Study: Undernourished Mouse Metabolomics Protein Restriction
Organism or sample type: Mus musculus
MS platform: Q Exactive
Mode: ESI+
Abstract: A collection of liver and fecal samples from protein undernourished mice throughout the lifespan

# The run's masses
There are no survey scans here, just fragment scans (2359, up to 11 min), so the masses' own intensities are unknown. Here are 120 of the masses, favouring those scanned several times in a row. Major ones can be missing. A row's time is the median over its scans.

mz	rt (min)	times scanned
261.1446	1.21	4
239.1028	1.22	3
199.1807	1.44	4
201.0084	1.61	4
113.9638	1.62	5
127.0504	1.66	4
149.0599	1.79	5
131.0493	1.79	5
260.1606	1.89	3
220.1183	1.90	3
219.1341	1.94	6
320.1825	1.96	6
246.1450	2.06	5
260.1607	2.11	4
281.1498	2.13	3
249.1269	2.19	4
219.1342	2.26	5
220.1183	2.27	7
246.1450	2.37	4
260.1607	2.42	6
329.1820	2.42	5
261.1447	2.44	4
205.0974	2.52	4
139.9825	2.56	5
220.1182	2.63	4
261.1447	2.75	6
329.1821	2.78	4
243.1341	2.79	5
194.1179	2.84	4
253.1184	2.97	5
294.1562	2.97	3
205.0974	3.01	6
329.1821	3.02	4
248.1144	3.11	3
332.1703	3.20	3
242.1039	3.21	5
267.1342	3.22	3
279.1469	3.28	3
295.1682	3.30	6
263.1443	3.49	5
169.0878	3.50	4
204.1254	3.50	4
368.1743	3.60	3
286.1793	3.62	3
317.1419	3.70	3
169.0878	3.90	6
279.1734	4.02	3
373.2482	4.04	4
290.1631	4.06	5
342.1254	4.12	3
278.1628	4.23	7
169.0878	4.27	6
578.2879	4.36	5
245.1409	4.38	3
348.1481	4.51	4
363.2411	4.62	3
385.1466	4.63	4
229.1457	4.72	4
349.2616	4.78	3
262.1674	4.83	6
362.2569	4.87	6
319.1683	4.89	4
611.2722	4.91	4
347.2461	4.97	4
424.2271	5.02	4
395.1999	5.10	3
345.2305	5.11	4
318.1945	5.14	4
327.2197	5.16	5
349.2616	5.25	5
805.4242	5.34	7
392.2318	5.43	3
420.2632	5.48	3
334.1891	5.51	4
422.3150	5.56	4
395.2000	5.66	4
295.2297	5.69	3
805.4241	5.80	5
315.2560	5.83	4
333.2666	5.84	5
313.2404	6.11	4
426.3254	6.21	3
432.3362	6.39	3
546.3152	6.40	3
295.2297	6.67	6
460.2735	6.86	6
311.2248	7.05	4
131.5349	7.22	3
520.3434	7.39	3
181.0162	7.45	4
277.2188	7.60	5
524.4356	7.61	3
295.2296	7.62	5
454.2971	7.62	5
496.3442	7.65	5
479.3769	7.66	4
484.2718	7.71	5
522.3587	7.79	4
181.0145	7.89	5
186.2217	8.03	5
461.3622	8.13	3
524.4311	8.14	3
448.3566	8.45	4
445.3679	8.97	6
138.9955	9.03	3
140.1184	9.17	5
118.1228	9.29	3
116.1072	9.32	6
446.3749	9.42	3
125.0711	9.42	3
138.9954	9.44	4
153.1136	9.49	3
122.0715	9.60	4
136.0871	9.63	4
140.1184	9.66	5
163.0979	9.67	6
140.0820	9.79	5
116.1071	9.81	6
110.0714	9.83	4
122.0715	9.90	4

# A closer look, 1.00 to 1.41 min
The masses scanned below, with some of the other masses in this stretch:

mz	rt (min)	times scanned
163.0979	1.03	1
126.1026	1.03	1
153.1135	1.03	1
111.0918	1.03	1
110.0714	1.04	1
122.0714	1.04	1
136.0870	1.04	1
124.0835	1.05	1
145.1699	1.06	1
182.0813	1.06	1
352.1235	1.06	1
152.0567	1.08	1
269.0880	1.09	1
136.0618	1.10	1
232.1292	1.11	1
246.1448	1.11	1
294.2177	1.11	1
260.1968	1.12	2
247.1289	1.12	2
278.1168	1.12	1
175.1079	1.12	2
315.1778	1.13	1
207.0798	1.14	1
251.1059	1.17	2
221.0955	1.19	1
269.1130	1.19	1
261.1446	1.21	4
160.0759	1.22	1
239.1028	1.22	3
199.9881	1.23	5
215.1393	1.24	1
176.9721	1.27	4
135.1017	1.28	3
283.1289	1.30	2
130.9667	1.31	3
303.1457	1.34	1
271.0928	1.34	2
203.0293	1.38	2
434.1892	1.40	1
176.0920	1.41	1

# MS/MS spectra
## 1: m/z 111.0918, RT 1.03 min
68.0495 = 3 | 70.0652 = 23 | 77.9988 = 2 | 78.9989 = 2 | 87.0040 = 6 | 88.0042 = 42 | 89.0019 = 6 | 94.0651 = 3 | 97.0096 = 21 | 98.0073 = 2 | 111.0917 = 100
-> Composition C6H11N2+; not identified further.

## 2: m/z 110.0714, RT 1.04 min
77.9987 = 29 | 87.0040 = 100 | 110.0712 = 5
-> Composition C5H8N3+; not identified further. This scan alone may not settle the call. Much of the strong signal is not assigned to this ion.

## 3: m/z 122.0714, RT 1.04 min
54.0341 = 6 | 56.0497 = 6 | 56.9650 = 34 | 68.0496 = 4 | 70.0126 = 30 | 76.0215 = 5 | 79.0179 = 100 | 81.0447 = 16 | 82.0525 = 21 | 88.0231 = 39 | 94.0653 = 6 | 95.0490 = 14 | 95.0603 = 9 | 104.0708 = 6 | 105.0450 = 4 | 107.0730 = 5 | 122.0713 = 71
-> C6H8N3+; most likely C6H7N3 as [M+H]+. No structure assigned. This scan alone may not settle the call. Estimated probability 0.83.
Peaks:
122.0713 precursor
105.0450 C6H5N2+
95.0603 C5H7N2+
81.0447 C4H5N2+
68.0496 C4H6N+
56.0497 C3H6N+
54.0341 C3H4N+

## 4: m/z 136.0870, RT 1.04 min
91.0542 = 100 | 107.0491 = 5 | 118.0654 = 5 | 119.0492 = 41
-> Composition C7H10N3+; not identified further. This scan alone may not settle the call.

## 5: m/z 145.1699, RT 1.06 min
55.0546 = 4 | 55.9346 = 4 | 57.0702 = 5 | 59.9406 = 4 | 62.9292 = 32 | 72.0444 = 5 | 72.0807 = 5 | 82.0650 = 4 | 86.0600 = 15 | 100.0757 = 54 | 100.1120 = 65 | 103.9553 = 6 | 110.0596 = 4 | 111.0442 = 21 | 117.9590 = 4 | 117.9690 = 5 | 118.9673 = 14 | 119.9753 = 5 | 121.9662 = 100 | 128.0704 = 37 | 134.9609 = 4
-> Tentative composition C8H21N2+. Much of the strong signal is not assigned to this ion.

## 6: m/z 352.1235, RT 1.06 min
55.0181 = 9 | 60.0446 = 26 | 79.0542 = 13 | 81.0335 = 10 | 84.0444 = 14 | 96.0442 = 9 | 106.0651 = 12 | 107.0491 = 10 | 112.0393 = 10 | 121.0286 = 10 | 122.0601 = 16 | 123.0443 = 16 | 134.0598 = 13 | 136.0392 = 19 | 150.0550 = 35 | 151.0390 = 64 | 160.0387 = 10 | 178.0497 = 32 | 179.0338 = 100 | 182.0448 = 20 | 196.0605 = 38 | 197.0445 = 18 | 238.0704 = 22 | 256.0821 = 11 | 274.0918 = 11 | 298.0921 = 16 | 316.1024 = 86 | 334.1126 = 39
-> Tentatively N-Acetyl-9-O-acetylneuraminic acid, CC(=O)NC1C(O)CC(O)(C(=O)O)OC1C(O)C(O)COC(C)=O or a related isomer (C13H21NO10, [M+H]+). Estimated probability 0.51. Class: Organooxygen compounds.
Peaks:
334.1126 C13H20NO9+
316.1024 C13H18NO8+
298.0921 C13H16NO7+
256.0821 C11H14NO6+
182.0448 C8H8NO4+
179.0338 C9H7O4+
178.0497 C9H8NO3+
160.0387 C9H6NO2+
151.0390 C8H7O3+
150.0550 C8H8NO2+
136.0392 C7H6NO2+
134.0598 C8H8NO+
123.0443 C7H7O2+
122.0601 C7H8NO+
121.0286 C7H5O2+
112.0393 C5H6NO2+
107.0491 C7H7O+
106.0651 C7H8N+
96.0442 C5H6NO+
84.0444 C4H6NO+
81.0335 C5H5O+
79.0542 C6H7+
60.0446 C2H6NO+
55.0181 C3H3O+
Possible structures for C13H21NO10 [M+H]+ (probability):
N-Acetyl-9-O-acetylneuraminic acid, CC(=O)NC1C(O)CC(O)(C(=O)O)OC1C(O)C(O)COC(C)=O (0.38)
7-O-Acetyl-N-acetylneuraminic acid, CC(=O)NC1C(O)CC(O)(C(=O)O)OC1C(OC(C)=O)C(O)CO (0.07)
CC(=O)OCC(O)C(O)C1OC(O)(C(=O)O)CC(O)(C(C)=O)C1N (0.04)
CC(=O)NC1C(OC(C)=O)CC(O)(C(=O)O)OC1C(O)C(O)CO (0.04)
not listed (0.47)

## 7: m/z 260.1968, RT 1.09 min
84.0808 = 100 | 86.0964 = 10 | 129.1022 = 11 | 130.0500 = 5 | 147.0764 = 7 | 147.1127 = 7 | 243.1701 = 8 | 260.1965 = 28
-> Tentatively H-Lys-Leu-OH, CC(C)CC(NC(=O)C(N)CCCCN)C(=O)O or a related isomer (C12H25N3O3, [M+H]+). Estimated probability 0.57.
Peaks:
260.1965 precursor
243.1701 C12H23N2O3+
147.1127 C6H15N2O2+
147.0764 C5H11N2O3+
130.0500 C5H8NO3+
129.1022 C6H13N2O+
86.0964 C5H12N+
84.0808 C5H10N+

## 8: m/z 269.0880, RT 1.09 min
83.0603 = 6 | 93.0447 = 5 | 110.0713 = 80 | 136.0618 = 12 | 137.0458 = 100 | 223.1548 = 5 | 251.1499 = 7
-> [M+H]+ of C10H12N4O5, probably Inosine, O=c1nc[nH]c2c1ncn2C1OC(CO)C(O)C1O. Estimated probability 0.85.
Peaks:
136.0618 C4H10NO4+
110.0713 C5H8N3+
93.0447 C5H5N2+
83.0603 C4H7N2+
Possible structures for C10H12N4O5 [M+H]+ (probability):
Inosine, O=c1nc[nH]c2c1ncn2C1OC(CO)C(O)C1O (0.85)
Allopurinol riboside, OCC1OC(n2ncc3c(O)ncnc32)C(O)C1O (0.07)
not listed (0.08)

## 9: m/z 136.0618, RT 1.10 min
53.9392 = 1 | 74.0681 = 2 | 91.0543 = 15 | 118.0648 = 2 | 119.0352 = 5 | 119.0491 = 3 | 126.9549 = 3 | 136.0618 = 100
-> Composition C5H6N5+; not identified further.

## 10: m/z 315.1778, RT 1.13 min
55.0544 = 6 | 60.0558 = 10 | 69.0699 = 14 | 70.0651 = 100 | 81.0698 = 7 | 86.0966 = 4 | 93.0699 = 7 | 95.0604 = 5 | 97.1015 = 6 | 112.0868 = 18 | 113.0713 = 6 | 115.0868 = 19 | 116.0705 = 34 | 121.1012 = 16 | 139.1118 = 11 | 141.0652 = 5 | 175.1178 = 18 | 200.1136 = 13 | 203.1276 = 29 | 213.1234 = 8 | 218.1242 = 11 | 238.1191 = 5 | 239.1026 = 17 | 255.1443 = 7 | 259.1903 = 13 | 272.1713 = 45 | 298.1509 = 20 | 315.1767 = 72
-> C12H23N6O4+; most likely C12H22N6O4 as [M+H]+. No structure assigned. Estimated probability 0.99. Class: Polypeptides.
Peaks:
315.1767 precursor
298.1509 C12H20N5O4+
272.1713 C11H22N5O3+
259.1903 C10H23N6O2+
255.1443 C11H19N4O3+
238.1191 C11H16N3O3+
218.1242 C7H16N5O3+
200.1136 C7H14N5O2+
116.0705 C5H10NO2+
115.0868 C5H11N2O+
113.0713 C5H9N2O+
112.0868 C5H10N3+
97.1015 C7H13+
95.0604 C5H7N2+
93.0699 C7H9+
86.0966 C5H12N+
81.0698 C6H9+
70.0651 C4H8N+
69.0699 C5H9+
55.0544 C4H7+

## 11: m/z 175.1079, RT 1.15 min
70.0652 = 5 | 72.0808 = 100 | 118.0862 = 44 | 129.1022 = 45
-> [M+H]+ of C7H14N2O3; probably Gly-Val, CC(C)C(NC(=O)CN)C(=O)O or a near isomer. Estimated probability 0.81. Class: Carboxylic acids and derivatives.
Peaks:
129.1022 C6H13N2O+
118.0862 C5H12NO2+
72.0808 C4H10N+
70.0652 C4H8N+

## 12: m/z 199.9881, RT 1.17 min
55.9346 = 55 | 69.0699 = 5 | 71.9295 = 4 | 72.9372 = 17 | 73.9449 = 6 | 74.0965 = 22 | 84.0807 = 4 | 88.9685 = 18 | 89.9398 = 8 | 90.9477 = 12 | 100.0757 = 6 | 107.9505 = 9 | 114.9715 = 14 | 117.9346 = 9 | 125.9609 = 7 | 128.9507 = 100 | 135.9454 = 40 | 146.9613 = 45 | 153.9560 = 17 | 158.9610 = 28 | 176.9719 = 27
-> Reads as inorganic or metal-containing ion. Estimated probability 0.80.

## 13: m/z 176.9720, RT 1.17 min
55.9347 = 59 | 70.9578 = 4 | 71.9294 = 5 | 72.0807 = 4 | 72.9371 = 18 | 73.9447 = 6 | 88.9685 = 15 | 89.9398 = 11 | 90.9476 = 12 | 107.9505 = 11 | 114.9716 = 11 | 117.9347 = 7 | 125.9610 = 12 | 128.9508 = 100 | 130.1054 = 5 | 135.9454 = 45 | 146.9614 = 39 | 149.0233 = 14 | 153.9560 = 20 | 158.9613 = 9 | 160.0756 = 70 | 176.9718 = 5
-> Reads as inorganic or metal-containing ion. Estimated probability 0.80.

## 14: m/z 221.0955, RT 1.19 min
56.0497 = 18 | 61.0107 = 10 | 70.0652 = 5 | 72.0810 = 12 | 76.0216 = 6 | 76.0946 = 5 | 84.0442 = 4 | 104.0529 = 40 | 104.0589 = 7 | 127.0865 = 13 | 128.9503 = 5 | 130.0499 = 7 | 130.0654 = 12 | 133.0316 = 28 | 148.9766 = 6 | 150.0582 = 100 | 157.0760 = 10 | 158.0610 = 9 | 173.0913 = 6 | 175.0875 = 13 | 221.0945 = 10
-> Tentatively Alanyl-methionine, CSCCC(NC(=O)C(C)N)C(=O)O or a related isomer (C8H16N2O3S, [M+H]+). Estimated probability 0.67.
Peaks:
221.0945 precursor
173.0913 C7H13N2O3+
150.0582 C5H12NO2S+
133.0316 C5H9O2S+
130.0499 C5H8NO3+
127.0865 C6H11N2O+
104.0529 C4H10NS+
84.0442 C4H6NO+
76.0216 C2H6NS+
72.0810 C4H10N+
70.0652 C4H8N+
61.0107 C2H5S+
56.0497 C3H6N+

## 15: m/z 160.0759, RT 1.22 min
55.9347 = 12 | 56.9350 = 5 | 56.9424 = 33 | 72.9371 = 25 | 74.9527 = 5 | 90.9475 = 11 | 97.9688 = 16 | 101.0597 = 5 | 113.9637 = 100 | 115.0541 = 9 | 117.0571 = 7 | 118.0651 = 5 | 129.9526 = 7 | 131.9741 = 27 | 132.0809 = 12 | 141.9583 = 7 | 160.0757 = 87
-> Composition C10H10NO+; not identified further. Much of the strong signal is not assigned to this ion.

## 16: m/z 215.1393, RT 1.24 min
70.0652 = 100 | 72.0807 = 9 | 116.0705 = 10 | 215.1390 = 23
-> C10H19N2O3+; most likely C10H18N2O3 as [M+H]+. No structure assigned. Estimated probability 0.99.
Peaks:
215.1390 precursor
116.0705 C5H10NO2+
72.0807 C4H10N+
70.0652 C4H8N+
Possible structures for C10H18N2O3 [M+H]+ (probability):
H-Pro-Val-OH, CC(C)C(NC(=O)C1CCCN1)C(=O)O (0.11)
not listed (0.89)

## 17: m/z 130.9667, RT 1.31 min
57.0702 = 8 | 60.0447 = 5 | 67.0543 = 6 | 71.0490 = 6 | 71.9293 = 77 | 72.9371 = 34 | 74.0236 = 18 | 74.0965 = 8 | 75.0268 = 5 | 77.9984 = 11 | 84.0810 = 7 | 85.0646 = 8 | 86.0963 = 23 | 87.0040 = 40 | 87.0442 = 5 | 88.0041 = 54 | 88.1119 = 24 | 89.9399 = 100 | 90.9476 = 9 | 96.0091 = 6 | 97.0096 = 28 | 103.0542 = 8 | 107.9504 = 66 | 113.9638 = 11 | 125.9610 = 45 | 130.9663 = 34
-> Reads as iron adduct ion (FeC2H5NO2+). Estimated probability 0.97.

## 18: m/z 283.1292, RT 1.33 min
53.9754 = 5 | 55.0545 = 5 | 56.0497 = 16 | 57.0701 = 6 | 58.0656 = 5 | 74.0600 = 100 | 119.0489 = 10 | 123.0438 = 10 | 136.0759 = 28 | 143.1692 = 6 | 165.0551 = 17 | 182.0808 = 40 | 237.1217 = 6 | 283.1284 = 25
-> [M+H]+ of C13H18N2O5; probably Thr-Tyr, CC(O)C(N)C(=O)NC(Cc1ccc(O)cc1)C(=O)O or a near isomer. Estimated probability 0.75. Class: Carboxylic acids and derivatives.
Peaks:
283.1284 precursor
182.0808 C9H12NO3+
165.0551 C9H9O3+
136.0759 C8H10NO+
123.0438 C7H7O2+
119.0489 C8H7O+
74.0600 C3H8NO+
58.0656 C3H8N+
57.0701 C4H9+
56.0497 C3H6N+
55.0545 C4H7+

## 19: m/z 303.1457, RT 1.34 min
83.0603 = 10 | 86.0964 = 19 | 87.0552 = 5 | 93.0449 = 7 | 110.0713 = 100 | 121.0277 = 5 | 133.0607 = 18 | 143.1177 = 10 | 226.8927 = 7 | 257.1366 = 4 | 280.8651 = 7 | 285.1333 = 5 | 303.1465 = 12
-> C15H19N4O3+; most likely C15H18N4O3 as [M+H]+. No structure assigned. This scan alone may not settle the call. Estimated probability 0.73.
Peaks:
303.1465 precursor
143.1177 C7H15N2O+
133.0607 C4H9N2O3+
110.0713 C5H8N3+
93.0449 C5H5N2+
87.0552 C3H7N2O+
86.0964 C5H12N+
83.0603 C4H7N2+
Possible structures for C15H18N4O3 [M+H]+ (probability):
Histidinyl-Phenylalanine, NC(Cc1cnc[nH]1)C(=O)NC(Cc1ccccc1)C(=O)O (0.13)
Phe-his, NC(Cc1ccccc1)C(=O)NC(Cc1cnc[nH]1)C(=O)O (0.03)
not listed (0.84)

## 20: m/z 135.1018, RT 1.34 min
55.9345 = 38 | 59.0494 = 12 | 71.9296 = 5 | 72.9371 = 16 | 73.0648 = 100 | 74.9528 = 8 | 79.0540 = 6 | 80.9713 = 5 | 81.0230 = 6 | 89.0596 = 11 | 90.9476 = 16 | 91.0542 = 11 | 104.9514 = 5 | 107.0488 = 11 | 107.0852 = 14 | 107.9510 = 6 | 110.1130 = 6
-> Tentatively 2-(2-Ethoxyethoxy)ethanol, CCOCCOCCO (C6H14O3, [M+H]+). Estimated probability 0.69. Class: Organooxygen compounds.
Peaks:
89.0596 C4H9O2+
73.0648 C4H9O+
59.0494 C3H7O+
Possible structures for C6H14O3 [M+H]+ (probability):
2-(2-Ethoxyethoxy)ethanol, CCOCCOCCO (0.69)
not listed (0.31)

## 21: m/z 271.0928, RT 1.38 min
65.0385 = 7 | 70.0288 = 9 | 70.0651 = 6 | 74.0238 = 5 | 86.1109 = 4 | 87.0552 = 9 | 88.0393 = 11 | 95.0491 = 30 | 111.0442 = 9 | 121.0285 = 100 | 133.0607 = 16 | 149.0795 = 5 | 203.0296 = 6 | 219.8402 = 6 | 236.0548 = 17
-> C11H15N2O6+; most likely C11H14N2O6 as [M+H]+. No structure assigned. Estimated probability 0.72.
Peaks:
236.0548 C11H10NO5+
203.0296 C6H7N2O6+
133.0607 C4H9N2O3+
121.0285 C7H5O2+
111.0442 C6H7O2+
95.0491 C6H7O+
88.0393 C3H6NO2+
87.0552 C3H7N2O+
74.0238 C2H4NO2+
70.0651 C4H8N+
70.0288 C3H4NO+
65.0385 C5H5+

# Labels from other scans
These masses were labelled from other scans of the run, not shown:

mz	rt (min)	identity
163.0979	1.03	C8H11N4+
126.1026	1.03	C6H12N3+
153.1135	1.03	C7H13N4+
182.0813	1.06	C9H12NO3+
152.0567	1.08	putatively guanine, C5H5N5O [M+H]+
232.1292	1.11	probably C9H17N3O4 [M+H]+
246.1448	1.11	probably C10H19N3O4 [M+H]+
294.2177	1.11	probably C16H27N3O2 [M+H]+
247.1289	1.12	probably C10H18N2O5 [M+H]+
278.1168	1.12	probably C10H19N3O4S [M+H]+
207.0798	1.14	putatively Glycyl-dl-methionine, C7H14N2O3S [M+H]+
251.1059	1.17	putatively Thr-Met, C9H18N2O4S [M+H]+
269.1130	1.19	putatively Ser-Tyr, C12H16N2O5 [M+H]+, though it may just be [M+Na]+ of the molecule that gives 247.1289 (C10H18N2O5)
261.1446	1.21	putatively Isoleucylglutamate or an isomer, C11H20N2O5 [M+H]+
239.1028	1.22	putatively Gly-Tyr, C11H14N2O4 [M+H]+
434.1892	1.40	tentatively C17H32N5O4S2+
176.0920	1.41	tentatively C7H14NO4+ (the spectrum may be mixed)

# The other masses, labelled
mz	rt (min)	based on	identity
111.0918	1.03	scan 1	probably C6H11N2+
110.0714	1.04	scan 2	probably C5H8N3+ (the spectrum may be mixed)
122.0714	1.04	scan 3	probably C6H7N3 [M+H]+
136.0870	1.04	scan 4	probably C7H10N3+
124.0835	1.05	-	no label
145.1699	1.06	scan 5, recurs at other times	tentatively C8H21N2+ (the spectrum may be mixed) (perhaps background, or a peak's tail)
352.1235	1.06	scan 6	tentatively N-Acetyl-9-O-acetylneuraminic acid or an isomer, C13H21NO10 [M+H]+
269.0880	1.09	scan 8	likely Inosine, C10H12N4O5 [M+H]+
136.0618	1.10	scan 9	probably C5H6N5+
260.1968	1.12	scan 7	tentatively H-Lys-Leu-OH or an isomer, C12H25N3O3 [M+H]+
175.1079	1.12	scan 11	likely Gly-Val or an isomer, C7H14N2O3 [M+H]+
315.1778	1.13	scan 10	probably C12H22N6O4 [M+H]+
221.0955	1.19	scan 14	tentatively Alanyl-methionine or an isomer, C8H16N2O3S [M+H]+
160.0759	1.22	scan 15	probably C10H10NO+ (the spectrum may be mixed)
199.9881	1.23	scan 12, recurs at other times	probably an inorganic or metal-containing ion (perhaps background, or a peak's tail)
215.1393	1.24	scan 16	probably C10H18N2O3 [M+H]+
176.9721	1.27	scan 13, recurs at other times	probably an inorganic or metal-containing ion (perhaps background, or a peak's tail)
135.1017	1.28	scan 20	tentatively 2-(2-Ethoxyethoxy)ethanol, C6H14O3 [M+H]+, usually a lab contaminant
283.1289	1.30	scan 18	likely Thr-Tyr or an isomer, C13H18N2O5 [M+H]+
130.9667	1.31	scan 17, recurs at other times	probably an iron adduct ion (perhaps background, or a peak's tail)
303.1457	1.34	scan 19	probably C15H18N4O3 [M+H]+
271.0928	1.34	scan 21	probably C11H14N2O6 [M+H]+
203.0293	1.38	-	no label